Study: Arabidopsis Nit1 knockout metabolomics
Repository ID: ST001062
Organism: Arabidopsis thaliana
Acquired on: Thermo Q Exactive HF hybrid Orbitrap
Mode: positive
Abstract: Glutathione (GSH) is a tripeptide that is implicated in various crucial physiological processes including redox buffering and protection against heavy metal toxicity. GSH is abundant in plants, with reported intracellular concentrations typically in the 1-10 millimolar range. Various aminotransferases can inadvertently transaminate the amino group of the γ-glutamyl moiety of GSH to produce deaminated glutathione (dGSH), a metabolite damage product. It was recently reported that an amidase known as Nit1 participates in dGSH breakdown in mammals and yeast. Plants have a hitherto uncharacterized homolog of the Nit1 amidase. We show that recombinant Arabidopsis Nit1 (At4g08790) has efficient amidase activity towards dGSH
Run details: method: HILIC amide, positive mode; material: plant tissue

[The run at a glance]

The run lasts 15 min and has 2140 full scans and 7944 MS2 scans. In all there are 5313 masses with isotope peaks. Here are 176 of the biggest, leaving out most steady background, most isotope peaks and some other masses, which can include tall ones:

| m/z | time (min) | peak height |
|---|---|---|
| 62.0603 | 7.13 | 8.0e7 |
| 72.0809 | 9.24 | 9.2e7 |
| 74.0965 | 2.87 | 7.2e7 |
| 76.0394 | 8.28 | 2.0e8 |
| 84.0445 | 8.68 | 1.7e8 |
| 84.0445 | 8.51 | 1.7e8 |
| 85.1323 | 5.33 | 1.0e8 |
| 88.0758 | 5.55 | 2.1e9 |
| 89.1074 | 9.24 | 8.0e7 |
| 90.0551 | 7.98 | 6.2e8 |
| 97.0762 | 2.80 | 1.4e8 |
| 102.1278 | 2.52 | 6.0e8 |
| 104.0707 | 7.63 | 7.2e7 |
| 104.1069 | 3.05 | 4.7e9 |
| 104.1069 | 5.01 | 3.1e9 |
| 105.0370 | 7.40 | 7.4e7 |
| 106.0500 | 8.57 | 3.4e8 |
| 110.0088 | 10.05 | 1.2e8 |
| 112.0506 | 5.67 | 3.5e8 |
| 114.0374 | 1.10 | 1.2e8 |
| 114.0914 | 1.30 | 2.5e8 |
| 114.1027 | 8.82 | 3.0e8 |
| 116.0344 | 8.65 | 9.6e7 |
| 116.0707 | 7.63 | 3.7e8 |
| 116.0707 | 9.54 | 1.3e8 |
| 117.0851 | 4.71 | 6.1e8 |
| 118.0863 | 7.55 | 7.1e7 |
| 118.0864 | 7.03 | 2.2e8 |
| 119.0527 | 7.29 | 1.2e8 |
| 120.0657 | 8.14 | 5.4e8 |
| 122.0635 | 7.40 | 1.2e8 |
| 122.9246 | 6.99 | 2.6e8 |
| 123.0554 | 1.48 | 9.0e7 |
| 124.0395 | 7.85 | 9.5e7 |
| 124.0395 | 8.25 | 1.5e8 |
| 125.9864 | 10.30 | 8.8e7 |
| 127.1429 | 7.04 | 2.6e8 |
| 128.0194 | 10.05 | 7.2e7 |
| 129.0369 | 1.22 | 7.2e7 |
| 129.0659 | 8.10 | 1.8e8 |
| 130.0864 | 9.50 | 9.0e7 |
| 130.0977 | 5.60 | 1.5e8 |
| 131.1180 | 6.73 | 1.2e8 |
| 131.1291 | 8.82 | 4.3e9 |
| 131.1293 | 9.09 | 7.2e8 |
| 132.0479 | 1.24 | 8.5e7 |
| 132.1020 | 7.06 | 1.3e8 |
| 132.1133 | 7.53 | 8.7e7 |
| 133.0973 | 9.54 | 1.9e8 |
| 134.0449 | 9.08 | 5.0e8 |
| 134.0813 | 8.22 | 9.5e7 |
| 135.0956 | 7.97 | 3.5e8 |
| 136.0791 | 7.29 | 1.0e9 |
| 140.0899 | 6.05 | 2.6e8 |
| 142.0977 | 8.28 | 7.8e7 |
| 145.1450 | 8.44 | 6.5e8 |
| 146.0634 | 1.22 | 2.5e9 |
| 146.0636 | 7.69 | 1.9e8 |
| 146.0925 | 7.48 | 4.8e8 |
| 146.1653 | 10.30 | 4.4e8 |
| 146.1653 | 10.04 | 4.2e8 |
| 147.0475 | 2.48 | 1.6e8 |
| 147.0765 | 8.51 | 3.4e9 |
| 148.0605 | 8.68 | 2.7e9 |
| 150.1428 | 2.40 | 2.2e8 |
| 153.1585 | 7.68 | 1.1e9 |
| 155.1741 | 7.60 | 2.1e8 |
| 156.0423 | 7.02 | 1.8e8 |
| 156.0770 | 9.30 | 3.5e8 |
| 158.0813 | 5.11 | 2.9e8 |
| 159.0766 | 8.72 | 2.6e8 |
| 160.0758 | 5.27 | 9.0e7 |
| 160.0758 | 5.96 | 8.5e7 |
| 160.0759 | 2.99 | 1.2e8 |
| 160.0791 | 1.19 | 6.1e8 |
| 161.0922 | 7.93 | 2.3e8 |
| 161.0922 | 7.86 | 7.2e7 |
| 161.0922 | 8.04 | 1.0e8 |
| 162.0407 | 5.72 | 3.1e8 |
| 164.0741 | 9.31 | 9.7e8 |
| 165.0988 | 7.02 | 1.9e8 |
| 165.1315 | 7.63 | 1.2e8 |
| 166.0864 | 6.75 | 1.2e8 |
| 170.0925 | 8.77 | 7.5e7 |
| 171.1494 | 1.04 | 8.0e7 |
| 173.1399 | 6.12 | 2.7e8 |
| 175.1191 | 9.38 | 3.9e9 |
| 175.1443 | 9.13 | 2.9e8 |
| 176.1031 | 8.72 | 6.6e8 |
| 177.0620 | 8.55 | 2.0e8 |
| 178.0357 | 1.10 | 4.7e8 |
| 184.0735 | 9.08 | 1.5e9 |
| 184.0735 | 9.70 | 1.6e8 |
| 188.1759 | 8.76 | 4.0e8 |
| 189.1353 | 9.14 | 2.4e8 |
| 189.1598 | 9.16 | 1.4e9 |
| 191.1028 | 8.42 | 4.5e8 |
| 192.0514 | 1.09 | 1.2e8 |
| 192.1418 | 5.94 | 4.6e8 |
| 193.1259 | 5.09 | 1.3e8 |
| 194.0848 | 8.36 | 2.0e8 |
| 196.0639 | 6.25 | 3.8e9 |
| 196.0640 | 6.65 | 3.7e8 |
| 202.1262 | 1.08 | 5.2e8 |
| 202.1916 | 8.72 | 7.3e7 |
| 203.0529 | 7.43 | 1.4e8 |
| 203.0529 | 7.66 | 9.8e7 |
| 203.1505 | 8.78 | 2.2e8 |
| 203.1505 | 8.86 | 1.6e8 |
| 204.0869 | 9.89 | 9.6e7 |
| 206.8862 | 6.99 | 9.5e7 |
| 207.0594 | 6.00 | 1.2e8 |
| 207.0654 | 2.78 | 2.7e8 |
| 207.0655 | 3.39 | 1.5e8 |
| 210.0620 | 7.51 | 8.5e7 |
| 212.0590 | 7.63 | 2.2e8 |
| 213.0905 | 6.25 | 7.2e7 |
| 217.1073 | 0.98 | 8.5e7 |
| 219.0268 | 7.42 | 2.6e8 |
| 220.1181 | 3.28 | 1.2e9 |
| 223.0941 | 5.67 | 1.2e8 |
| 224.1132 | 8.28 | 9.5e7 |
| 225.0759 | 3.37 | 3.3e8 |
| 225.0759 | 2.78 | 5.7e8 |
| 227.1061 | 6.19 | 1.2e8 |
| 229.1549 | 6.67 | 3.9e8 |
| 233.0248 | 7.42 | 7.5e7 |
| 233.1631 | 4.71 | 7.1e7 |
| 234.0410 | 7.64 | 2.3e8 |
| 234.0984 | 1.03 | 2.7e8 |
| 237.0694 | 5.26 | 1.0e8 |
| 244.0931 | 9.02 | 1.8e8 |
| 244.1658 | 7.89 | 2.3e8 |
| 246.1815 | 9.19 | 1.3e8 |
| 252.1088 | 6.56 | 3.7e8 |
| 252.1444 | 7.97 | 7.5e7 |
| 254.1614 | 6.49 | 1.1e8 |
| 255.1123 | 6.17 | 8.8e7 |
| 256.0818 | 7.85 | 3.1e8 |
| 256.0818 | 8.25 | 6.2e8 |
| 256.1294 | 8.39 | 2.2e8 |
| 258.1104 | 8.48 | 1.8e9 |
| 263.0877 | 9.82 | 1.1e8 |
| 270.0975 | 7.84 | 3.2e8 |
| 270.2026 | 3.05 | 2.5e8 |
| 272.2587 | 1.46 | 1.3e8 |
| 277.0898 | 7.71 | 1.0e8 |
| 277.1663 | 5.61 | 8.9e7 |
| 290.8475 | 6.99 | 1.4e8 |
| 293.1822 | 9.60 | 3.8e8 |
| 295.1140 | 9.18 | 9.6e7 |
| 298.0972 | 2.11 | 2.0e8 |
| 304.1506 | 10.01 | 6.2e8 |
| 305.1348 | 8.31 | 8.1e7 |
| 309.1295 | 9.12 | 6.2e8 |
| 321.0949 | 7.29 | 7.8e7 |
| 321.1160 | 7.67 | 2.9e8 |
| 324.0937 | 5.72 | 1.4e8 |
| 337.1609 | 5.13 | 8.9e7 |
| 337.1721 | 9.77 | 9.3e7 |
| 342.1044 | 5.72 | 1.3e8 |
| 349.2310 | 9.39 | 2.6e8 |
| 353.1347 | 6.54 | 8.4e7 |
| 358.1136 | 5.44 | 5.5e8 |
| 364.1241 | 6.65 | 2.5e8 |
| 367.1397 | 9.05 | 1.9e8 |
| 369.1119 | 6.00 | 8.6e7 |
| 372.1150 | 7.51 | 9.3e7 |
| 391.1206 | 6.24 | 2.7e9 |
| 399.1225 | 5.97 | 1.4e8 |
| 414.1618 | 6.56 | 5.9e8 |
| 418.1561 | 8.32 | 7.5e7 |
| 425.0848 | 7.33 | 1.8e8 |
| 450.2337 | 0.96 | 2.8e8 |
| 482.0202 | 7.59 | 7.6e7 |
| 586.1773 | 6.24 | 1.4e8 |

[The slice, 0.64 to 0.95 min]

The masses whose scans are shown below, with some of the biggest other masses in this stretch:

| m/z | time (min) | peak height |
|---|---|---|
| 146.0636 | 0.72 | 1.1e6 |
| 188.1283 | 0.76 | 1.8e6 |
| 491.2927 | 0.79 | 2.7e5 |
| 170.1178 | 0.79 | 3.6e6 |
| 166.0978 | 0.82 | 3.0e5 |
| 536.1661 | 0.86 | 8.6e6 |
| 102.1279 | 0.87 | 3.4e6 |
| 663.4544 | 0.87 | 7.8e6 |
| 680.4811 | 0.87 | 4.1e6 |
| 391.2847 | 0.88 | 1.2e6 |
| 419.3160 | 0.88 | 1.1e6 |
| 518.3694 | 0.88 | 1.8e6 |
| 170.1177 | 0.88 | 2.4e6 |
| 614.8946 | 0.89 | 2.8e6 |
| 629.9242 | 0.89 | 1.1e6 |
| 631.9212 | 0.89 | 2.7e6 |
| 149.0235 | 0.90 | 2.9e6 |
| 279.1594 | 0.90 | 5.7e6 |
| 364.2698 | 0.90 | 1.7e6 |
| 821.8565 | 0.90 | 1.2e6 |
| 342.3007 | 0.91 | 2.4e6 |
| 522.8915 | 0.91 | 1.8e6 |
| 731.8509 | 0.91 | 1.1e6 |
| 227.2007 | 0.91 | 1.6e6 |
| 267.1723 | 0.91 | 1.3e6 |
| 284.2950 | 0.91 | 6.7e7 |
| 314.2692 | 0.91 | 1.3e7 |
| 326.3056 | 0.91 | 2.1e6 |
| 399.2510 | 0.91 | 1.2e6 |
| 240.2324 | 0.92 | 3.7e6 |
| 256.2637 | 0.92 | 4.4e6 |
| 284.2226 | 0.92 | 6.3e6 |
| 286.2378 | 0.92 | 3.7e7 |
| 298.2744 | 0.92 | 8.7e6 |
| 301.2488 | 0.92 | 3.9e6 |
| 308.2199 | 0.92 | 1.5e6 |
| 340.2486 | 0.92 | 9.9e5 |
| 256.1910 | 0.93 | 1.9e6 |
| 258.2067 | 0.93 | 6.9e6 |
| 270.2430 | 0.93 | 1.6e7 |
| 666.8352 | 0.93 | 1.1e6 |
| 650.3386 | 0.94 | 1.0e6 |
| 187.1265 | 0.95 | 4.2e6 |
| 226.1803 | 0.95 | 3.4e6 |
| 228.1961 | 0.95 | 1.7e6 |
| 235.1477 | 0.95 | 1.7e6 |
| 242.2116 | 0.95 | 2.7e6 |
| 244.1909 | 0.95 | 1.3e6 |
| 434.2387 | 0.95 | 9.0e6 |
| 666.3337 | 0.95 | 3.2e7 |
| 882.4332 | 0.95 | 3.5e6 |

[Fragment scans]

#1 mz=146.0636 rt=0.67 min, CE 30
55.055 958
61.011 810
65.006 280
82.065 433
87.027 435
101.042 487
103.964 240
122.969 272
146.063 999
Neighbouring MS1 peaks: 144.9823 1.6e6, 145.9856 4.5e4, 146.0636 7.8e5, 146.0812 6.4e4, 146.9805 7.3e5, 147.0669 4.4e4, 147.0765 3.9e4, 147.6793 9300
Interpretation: Ion formula C6H12NOS+; adduct and structure open. Confidence 1.00.
Peak formulas, by exact mass:
  55.055 C4H7+ loss of C2H5NOS
  61.011 C2H5S+ loss of C4H7NO
  65.006 CH5OS+ loss of C5H7N
  82.065 C5H8N+ loss of CH4OS
  87.027 C4H7S+ loss of C2H5NO
  101.042 C5H9S+ loss of CH3NO
  146.063 C6H12NOS+ precursor

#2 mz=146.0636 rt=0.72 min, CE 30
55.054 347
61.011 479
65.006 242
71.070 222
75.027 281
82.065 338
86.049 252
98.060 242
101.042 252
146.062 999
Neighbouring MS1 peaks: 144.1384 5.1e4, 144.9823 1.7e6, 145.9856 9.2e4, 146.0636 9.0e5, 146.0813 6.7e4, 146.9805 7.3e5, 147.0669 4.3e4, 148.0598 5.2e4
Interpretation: Ion formula C6H12NOS+; adduct and structure open. Confidence 1.00.
Peak formulas, by exact mass:
  55.054 C4H7+ loss of C2H5NOS
  61.011 C2H5S+ loss of C4H7NO
  65.006 CH5OS+ loss of C5H7N
  75.027 C3H7S+ loss of C3H5NO
  82.065 C5H8N+ loss of CH4OS
  98.060 C5H8NO+ loss of CH4S
  101.042 C5H9S+ loss of CH3NO
  146.062 C6H12NOS+ precursor

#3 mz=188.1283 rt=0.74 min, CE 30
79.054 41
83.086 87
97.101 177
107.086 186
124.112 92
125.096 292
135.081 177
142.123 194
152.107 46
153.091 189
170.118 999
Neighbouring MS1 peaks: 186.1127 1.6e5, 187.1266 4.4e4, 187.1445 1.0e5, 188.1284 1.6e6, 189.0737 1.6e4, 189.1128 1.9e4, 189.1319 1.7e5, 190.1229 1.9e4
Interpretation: Level 3: related to the [M+H]+ ion of Azelaic acid, O=C(O)CCCCCCCC(=O)O, with +HN -O (-0.9840 Da). Ion C9H18NO3+, neutral C9H17NO3. Most simply O replaced by NH (such as acid to amide), position undetermined. The link is tentative.
Peak formulas, by exact mass:
  79.054 C6H7+
  83.086 C6H11+
  97.101 C7H13+ loss of C2H5NO3
  107.086 C8H11+
  124.112 C8H14N+ loss of CH2O2 + H2O
  125.096 C8H13O+ loss of CH5NO2
  135.081 C9H11O+ loss of 2 H2O + NH3
  142.123 C8H16NO+ loss of CH2O2
  152.107 C9H14NO+ loss of 2 H2O
  153.091 C9H13O2+ loss of H2O + NH3
  170.118 C9H16NO2+ loss of H2O

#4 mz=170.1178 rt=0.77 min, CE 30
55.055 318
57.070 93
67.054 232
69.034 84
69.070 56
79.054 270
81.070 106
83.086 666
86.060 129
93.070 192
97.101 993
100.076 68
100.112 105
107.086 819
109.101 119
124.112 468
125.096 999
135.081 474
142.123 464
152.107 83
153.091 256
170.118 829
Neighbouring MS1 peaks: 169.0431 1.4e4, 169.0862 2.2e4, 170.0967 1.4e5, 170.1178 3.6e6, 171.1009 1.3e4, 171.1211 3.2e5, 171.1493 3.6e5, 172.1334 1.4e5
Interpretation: Ion formula C9H16NO2+; adduct and structure open. Confidence 1.00.
Peak formulas, by exact mass:
  55.055 C4H7+
  57.070 C4H9+
  67.054 C5H7+
  69.034 C4H5O+
  69.070 C5H9+
  79.054 C6H7+ loss of C3H9NO2
  81.070 C6H9+ loss of C3H7NO2
  83.086 C6H11+ loss of C3H5NO2
  86.060 C4H8NO+ loss of C5H8O
  93.070 C7H9+ loss of C2H7NO2
  97.101 C7H13+ loss of C2H3NO2
  100.076 C5H10NO+ loss of C4H6O
  100.112 C6H14N+ loss of C3H2O2
  107.086 C8H11+ loss of CH5NO2
  109.101 C8H13+ loss of CH3NO2
  124.112 C8H14N+ loss of CH2O2
  125.096 C8H13O+ loss of CH3NO
  135.081 C9H11O+ loss of H2O + NH3
  142.123 C8H16NO+ loss of CO
  152.107 C9H14NO+ loss of H2O
  153.091 C9H13O2+ loss of NH3
  170.118 C9H16NO2+ precursor

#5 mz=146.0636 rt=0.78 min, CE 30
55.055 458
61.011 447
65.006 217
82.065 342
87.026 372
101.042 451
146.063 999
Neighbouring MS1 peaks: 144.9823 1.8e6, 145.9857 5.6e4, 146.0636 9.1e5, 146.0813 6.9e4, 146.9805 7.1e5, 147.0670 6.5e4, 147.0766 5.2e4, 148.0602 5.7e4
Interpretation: Ion formula C6H12NOS+; adduct and structure open. Confidence 1.00.
Peak formulas, by exact mass:
  55.055 C4H7+ loss of C2H5NOS
  61.011 C2H5S+ loss of C4H7NO
  65.006 CH5OS+ loss of C5H7N
  82.065 C5H8N+ loss of CH4OS
  87.026 C4H7S+ loss of C2H5NO
  101.042 C5H9S+ loss of CH3NO
  146.063 C6H12NOS+ precursor

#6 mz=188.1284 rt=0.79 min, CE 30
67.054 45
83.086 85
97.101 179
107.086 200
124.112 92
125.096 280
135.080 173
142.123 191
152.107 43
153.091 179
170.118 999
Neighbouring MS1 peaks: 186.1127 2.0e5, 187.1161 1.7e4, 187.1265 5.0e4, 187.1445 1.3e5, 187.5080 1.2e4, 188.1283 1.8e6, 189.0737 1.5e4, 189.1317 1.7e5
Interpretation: Likely formula C9H17NO3 ([M+H]+, ion C9H18NO3+). Confidence 0.98. Likely class: Fatty Acyls.
Chance of each structure for C9H17NO3 [M+H]+:
  9-amino-9-oxononanoic acid, NC(=O)CCCCCCCC(=O)O: 35%
  8-amino-7-oxononanoic acid, CC(N)C(=O)CCCCCC(=O)O: 7%
  8-amino-2-methyl-8-oxooctanoic acid, CC(CCCCCC(N)=O)C(=O)O: 5%
  not listed: 53%
Peak formulas, by exact mass:
  67.054 C5H7+
  83.086 C6H11+
  97.101 C7H13+ loss of C2H5NO3
  107.086 C8H11+
  124.112 C8H14N+ loss of CH2O2 + H2O
  125.096 C8H13O+ loss of CH5NO2
  135.080 C9H11O+ loss of 2 H2O + NH3
  142.123 C8H16NO+ loss of CH2O2
  152.107 C9H14NO+ loss of 2 H2O
  153.091 C9H13O2+ loss of H2O + NH3
  170.118 C9H16NO2+ loss of H2O

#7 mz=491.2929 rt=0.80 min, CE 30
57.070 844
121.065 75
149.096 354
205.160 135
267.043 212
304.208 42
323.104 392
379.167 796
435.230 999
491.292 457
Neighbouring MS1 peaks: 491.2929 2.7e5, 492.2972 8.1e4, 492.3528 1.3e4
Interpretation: Likely formula C28H43O5P ([M+H]+, ion C28H44O5P+). Confidence 0.97.
Peak formulas, by exact mass:
  57.070 C4H9+
  121.065 C8H9O+
  149.096 C10H13O+
  205.160 C14H21O+
  267.043 C12H12O5P+
  323.104 C16H20O5P+
  379.167 C20H28O5P+
  435.230 C24H36O5P+ loss of C4H8
  491.292 C28H44O5P+ precursor

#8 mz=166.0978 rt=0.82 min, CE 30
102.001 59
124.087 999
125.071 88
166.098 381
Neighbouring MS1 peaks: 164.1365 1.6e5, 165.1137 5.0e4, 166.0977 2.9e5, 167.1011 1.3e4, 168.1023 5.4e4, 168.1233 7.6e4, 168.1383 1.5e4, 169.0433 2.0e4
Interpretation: Likely formula C8H11N3O ([M+H]+, ion C8H12N3O+). Confidence 0.98. Likely class: Organonitrogen compounds.
Peak formulas, by exact mass:
  124.087 C6H10N3+ loss of C2H2O
  125.071 C6H9N2O+ loss of C2H3N
  166.098 C8H12N3O+ precursor

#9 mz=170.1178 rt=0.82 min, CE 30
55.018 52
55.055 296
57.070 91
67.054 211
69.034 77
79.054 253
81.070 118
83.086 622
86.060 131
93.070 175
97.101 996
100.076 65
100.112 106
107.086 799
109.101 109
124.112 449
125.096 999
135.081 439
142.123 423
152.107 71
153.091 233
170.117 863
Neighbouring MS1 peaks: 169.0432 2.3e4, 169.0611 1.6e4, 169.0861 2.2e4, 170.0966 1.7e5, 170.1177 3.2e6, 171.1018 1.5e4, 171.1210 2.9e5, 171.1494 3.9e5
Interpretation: Ion formula C9H16NO2+; adduct and structure open. Confidence 1.00.
Peak formulas, by exact mass:
  55.018 C3H3O+
  55.055 C4H7+
  57.070 C4H9+
  67.054 C5H7+
  69.034 C4H5O+
  79.054 C6H7+ loss of C3H9NO2
  81.070 C6H9+ loss of C3H7NO2
  83.086 C6H11+ loss of C3H5NO2
  86.060 C4H8NO+ loss of C5H8O
  93.070 C7H9+ loss of C2H7NO2
  97.101 C7H13+ loss of C2H3NO2
  100.076 C5H10NO+ loss of C4H6O
  100.112 C6H14N+ loss of C3H2O2
  107.086 C8H11+ loss of CH5NO2
  109.101 C8H13+ loss of CH3NO2
  124.112 C8H14N+ loss of CH2O2
  125.096 C8H13O+ loss of CH3NO
  135.081 C9H11O+ loss of H2O + NH3
  142.123 C8H16NO+ loss of CO
  152.107 C9H14NO+ loss of H2O
  153.091 C9H13O2+ loss of NH3
  170.117 C9H16NO2+ precursor

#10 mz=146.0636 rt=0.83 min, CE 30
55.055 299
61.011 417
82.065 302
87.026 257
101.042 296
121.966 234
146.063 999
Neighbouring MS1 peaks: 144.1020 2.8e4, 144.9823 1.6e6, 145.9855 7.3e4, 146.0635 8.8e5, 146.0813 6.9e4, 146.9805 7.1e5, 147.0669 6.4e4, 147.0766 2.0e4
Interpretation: Ion formula C6H12NOS+; adduct and structure open. Confidence 0.93.
Peak formulas, by exact mass:
  55.055 C4H7+ loss of C2H5NOS
  61.011 C2H5S+ loss of C4H7NO
  82.065 C5H8N+ loss of CH4OS
  87.026 C4H7S+ loss of C2H5NO
  101.042 C5H9S+ loss of CH3NO
  146.063 C6H12NOS+ precursor

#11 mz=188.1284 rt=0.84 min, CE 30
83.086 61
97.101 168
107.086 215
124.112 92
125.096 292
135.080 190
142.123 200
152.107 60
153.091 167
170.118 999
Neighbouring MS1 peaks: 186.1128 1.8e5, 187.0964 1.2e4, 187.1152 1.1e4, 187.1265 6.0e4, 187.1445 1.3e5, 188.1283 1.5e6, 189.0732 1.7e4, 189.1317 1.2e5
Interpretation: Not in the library, but it fragments like Azelaic acid (O=C(O)CCCCCCCC(=O)O) offset by -0.9840 = +HN -O. Ion C9H18NO3+, neutral C9H17NO3. Probably O replaced by NH (such as acid to amide); the site is not known. The scaffold is a hypothesis.
Peak formulas, by exact mass:
  83.086 C6H11+
  97.101 C7H13+ loss of C2H5NO3
  107.086 C8H11+
  124.112 C8H14N+ loss of CH2O2 + H2O
  125.096 C8H13O+ loss of CH5NO2
  135.080 C9H11O+ loss of 2 H2O + NH3
  142.123 C8H16NO+ loss of CH2O2
  152.107 C9H14NO+ loss of 2 H2O
  153.091 C9H13O2+ loss of H2O + NH3
  170.118 C9H16NO2+ loss of H2O

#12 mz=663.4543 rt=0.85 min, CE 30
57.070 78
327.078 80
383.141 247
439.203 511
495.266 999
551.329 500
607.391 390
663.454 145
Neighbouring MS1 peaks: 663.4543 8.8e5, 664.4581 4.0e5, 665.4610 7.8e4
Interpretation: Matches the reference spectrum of Tris(2,4-di-tert-butylphenyl)phosphate. Formula C42H63O4P, ion [M+H]+, structure CC(C)(C)c1ccc(OP(=O)(Oc2ccc(C(C)(C)C)cc2C(C)(C)C)Oc2ccc(C(C)(C)C)cc2C(C)(C)C)c(C(C)(C)C)c1. Belongs to Organic acids and derivatives / Organic phosphoric acids and derivatives.
Peak formulas, by exact mass:
  383.141 C22H24O4P+
  439.203 C26H32O4P+
  495.266 C30H40O4P+
  551.329 C34H48O4P+
  607.391 C38H56O4P+ loss of C4H8
  663.454 C42H64O4P+ precursor

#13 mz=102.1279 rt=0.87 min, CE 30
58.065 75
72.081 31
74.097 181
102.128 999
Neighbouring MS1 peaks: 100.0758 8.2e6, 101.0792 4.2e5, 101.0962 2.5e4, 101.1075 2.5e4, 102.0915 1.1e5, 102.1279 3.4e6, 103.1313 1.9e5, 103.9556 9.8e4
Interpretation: Likely formula C6H15N ([M+H]+, ion C6H16N+). Confidence 0.92. Likely class: Organonitrogen compounds.
Chance of each structure for C6H15N [M+H]+:
  Triethylamine, CCN(CC)CC: 45%
  not listed: 55%
Peak formulas, by exact mass:
  58.065 C3H8N+ loss of C3H8
  72.081 C4H10N+ loss of C2H6
  74.097 C4H12N+ loss of C2H4
  102.128 C6H16N+ precursor

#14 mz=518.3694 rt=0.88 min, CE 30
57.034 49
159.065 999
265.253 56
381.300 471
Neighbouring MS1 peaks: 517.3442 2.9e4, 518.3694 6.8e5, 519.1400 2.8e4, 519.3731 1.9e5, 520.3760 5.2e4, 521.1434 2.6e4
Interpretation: Ion formula C27H52NO8+; adduct and structure open. Confidence 1.00.
Peak formulas, by exact mass:
  57.034 C3H5O+
  159.065 C7H11O4+
  265.253 C18H33O+
  381.300 C23H41O4+

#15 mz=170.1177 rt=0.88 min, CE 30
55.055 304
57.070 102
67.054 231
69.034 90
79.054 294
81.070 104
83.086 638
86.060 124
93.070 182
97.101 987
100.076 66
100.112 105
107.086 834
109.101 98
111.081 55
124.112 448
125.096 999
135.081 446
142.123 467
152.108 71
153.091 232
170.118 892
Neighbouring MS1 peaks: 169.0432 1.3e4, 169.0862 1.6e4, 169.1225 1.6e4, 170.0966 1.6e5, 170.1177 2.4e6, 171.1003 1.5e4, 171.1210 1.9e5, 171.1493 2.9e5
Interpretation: Ion formula C9H16NO2+; adduct and structure open. Confidence 1.00.
Peak formulas, by exact mass:
  55.055 C4H7+
  57.070 C4H9+
  67.054 C5H7+
  69.034 C4H5O+
  79.054 C6H7+ loss of C3H9NO2
  81.070 C6H9+ loss of C3H7NO2
  83.086 C6H11+ loss of C3H5NO2
  86.060 C4H8NO+ loss of C5H8O
  93.070 C7H9+ loss of C2H7NO2
  97.101 C7H13+ loss of C2H3NO2
  100.076 C5H10NO+ loss of C4H6O
  100.112 C6H14N+ loss of C3H2O2
  107.086 C8H11+ loss of CH5NO2
  109.101 C8H13+ loss of CH3NO2
  111.081 C7H11O+ loss of C2H5NO
  124.112 C8H14N+ loss of CH2O2
  125.096 C8H13O+ loss of CH3NO
  135.081 C9H11O+ loss of H2O + NH3
  142.123 C8H16NO+ loss of CO
  152.108 C9H14NO+ loss of H2O
  153.091 C9H13O2+ loss of NH3
  170.118 C9H16NO2+ precursor

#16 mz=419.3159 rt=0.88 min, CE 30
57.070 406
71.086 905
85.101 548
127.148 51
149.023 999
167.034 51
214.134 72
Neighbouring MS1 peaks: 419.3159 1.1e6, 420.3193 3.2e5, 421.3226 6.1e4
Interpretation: The ion is best explained as C26H43O4+.
Peak formulas, by exact mass:
  57.070 C4H9+
  71.086 C5H11+
  85.101 C6H13+
  127.148 C9H19+
  149.023 C8H5O3+
  167.034 C8H7O4+

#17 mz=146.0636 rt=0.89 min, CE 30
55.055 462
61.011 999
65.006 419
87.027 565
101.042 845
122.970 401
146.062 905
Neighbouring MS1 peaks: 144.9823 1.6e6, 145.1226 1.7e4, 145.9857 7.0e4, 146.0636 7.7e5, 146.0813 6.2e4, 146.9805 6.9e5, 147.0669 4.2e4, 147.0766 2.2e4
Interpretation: Ion formula C6H12NOS+; adduct and structure open. Confidence 0.96.
Peak formulas, by exact mass:
  55.055 C4H7+ loss of C2H5NOS
  61.011 C2H5S+ loss of C4H7NO
  65.006 CH5OS+ loss of C5H7N
  87.027 C4H7S+ loss of C2H5NO
  101.042 C5H9S+ loss of CH3NO
  146.062 C6H12NOS+ precursor

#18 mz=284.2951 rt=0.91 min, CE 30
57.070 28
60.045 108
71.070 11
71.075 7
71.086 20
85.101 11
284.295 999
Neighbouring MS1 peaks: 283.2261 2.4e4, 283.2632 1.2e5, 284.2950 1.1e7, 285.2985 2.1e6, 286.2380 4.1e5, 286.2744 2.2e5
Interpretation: Likely formula C18H37NO ([M+H]+, ion C18H38NO+). Confidence 0.97.
Chance of each structure for C18H37NO [M+H]+:
  N-hexadecylacetamide, CCCCCCCCCCCCCCCCNC(C)=O: 40%
  not listed: 60%
Peak formulas, by exact mass:
  57.070 C4H9+
  60.045 C2H6NO+
  71.086 C5H11+
  85.101 C6H13+
  284.295 C18H38NO+ precursor

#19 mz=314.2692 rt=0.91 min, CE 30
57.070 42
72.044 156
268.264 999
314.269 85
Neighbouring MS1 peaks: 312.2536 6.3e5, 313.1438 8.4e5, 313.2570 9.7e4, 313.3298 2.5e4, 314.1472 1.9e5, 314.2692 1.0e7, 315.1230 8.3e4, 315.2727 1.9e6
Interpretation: Ion formula C18H36NO3+; adduct and structure open. Confidence 0.99. Likely class: Carboxylic acids and derivatives.
Peak formulas, by exact mass:
  57.070 C4H9+
  72.044 C3H6NO+
  268.264 C17H34NO+ loss of CH2O2
  314.269 C18H36NO3+ precursor

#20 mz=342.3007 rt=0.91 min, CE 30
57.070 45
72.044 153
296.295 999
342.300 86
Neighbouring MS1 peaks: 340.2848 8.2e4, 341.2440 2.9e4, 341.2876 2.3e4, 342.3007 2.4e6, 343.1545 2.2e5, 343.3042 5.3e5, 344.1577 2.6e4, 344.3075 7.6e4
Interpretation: Ion formula C20H40NO3+; adduct and structure open. Confidence 0.99. Likely class: Carboxylic acids and derivatives.
Peak formulas, by exact mass:
  57.070 C4H9+
  72.044 C3H6NO+
  296.295 C19H38NO+ loss of CH2O2
  342.300 C20H40NO3+ precursor

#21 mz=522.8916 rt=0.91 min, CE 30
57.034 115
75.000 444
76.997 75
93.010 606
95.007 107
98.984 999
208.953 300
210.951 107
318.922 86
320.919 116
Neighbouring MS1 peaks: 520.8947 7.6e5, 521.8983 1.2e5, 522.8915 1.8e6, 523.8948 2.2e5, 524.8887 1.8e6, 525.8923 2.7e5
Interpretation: Reads as inorganic or metal-containing ion. Confidence 0.80.

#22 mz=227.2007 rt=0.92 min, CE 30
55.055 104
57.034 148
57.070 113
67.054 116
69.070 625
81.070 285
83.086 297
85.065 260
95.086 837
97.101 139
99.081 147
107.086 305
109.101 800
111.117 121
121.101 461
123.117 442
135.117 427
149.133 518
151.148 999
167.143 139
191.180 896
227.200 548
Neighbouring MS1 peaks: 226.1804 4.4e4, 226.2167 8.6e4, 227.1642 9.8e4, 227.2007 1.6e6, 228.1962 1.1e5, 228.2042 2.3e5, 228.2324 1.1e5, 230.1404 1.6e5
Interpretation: Likely formula C14H26O2 ([M+H]+, ion C14H27O2+). Confidence 0.95.
Peak formulas, by exact mass:
  55.055 C4H7+
  57.034 C3H5O+
  57.070 C4H9+
  67.054 C5H7+
  69.070 C5H9+
  81.070 C6H9+
  83.086 C6H11+
  85.065 C5H9O+
  95.086 C7H11+
  97.101 C7H13+
  99.081 C6H11O+
  107.086 C8H11+
  109.101 C8H13+
  111.117 C8H15+
  121.101 C9H13+
  123.117 C9H15+
  149.133 C11H17+
  151.148 C11H19+ loss of C3H8O2
  167.143 C11H19O+ loss of C3H8O
  191.180 C14H23+ loss of 2 H2O
  227.200 C14H27O2+ precursor

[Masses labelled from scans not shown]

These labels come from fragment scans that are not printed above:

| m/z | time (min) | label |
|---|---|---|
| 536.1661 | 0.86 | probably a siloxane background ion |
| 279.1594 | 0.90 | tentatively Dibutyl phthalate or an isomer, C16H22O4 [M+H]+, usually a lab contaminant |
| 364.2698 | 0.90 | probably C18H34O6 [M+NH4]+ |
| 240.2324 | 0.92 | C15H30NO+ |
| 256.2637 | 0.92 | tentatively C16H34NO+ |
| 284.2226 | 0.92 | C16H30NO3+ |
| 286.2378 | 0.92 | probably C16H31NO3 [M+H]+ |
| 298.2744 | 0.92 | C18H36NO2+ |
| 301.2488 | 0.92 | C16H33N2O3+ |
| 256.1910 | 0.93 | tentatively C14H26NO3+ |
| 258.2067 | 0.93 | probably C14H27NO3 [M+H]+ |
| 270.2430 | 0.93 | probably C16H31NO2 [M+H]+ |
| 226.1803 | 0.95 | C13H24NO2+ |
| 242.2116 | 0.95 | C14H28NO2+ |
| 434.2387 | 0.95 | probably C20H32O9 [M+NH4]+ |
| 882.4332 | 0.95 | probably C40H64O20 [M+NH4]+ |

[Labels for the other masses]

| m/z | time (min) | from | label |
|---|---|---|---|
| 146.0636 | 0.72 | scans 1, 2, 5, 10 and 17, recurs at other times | C6H12NOS+ (perhaps background, or a peak's tail) |
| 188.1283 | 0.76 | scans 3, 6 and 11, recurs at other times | probably C9H17NO3 [M+H]+ (perhaps background, or a peak's tail) |
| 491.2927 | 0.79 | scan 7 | probably C28H43O5P [M+H]+ |
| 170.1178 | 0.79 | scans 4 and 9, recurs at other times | C9H16NO2+ (perhaps background, or a peak's tail) |
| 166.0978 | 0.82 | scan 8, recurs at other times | probably C8H11N3O [M+H]+ (perhaps background, or a peak's tail) |
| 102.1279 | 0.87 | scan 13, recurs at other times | probably C6H15N [M+H]+ (perhaps background, or a peak's tail) |
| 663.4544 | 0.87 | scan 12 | putatively Tris(2,4-di-tert-butylphenyl)phosphate, C42H63O4P [M+H]+, usually a lab contaminant |
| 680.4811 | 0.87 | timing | probably [M+NH4]+ of the molecule that gives 663.4544 (putatively Tris(2,4-di-tert-butylphenyl)phosphate), usually a lab contaminant |
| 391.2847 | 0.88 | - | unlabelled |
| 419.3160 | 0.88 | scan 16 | C26H43O4+ |
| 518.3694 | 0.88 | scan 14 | C27H52NO8+ |
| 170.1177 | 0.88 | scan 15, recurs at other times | C9H16NO2+ (perhaps background, or a peak's tail) |
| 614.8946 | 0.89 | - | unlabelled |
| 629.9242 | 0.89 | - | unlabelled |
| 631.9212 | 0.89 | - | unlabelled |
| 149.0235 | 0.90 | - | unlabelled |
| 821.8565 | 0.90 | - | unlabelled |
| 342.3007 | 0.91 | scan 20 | C20H40NO3+ |
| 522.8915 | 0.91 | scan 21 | probably an inorganic or metal-containing ion |
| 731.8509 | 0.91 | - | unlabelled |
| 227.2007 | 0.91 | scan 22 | probably C14H26O2 [M+H]+ |
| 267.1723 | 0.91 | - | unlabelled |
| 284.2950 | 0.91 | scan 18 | probably C18H37NO [M+H]+ |
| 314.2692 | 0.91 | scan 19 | C18H36NO3+ |
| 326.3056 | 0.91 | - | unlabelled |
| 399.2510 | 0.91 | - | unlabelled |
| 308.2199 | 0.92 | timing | probably [M+Na]+ of the molecule that gives 286.2378 (C16H31NO3) |
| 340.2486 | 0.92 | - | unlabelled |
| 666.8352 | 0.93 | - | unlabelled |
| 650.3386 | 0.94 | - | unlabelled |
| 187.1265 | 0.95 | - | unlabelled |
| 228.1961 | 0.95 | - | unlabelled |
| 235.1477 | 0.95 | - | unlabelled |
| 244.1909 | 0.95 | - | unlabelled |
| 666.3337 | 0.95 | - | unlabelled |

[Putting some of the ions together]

- At 0.87 min, 2 masses probably come from one molecule, putatively Tris(2,4-di-tert-butylphenyl)phosphate (C42H63O4P), usually a lab contaminant: 663.4544 [M+H]+ and 680.4811 [M+NH4]+.
- At 0.92 min, 2 masses probably come from one molecule, C16H31NO3: 286.2378 [M+H]+ and 308.2199 [M+Na]+.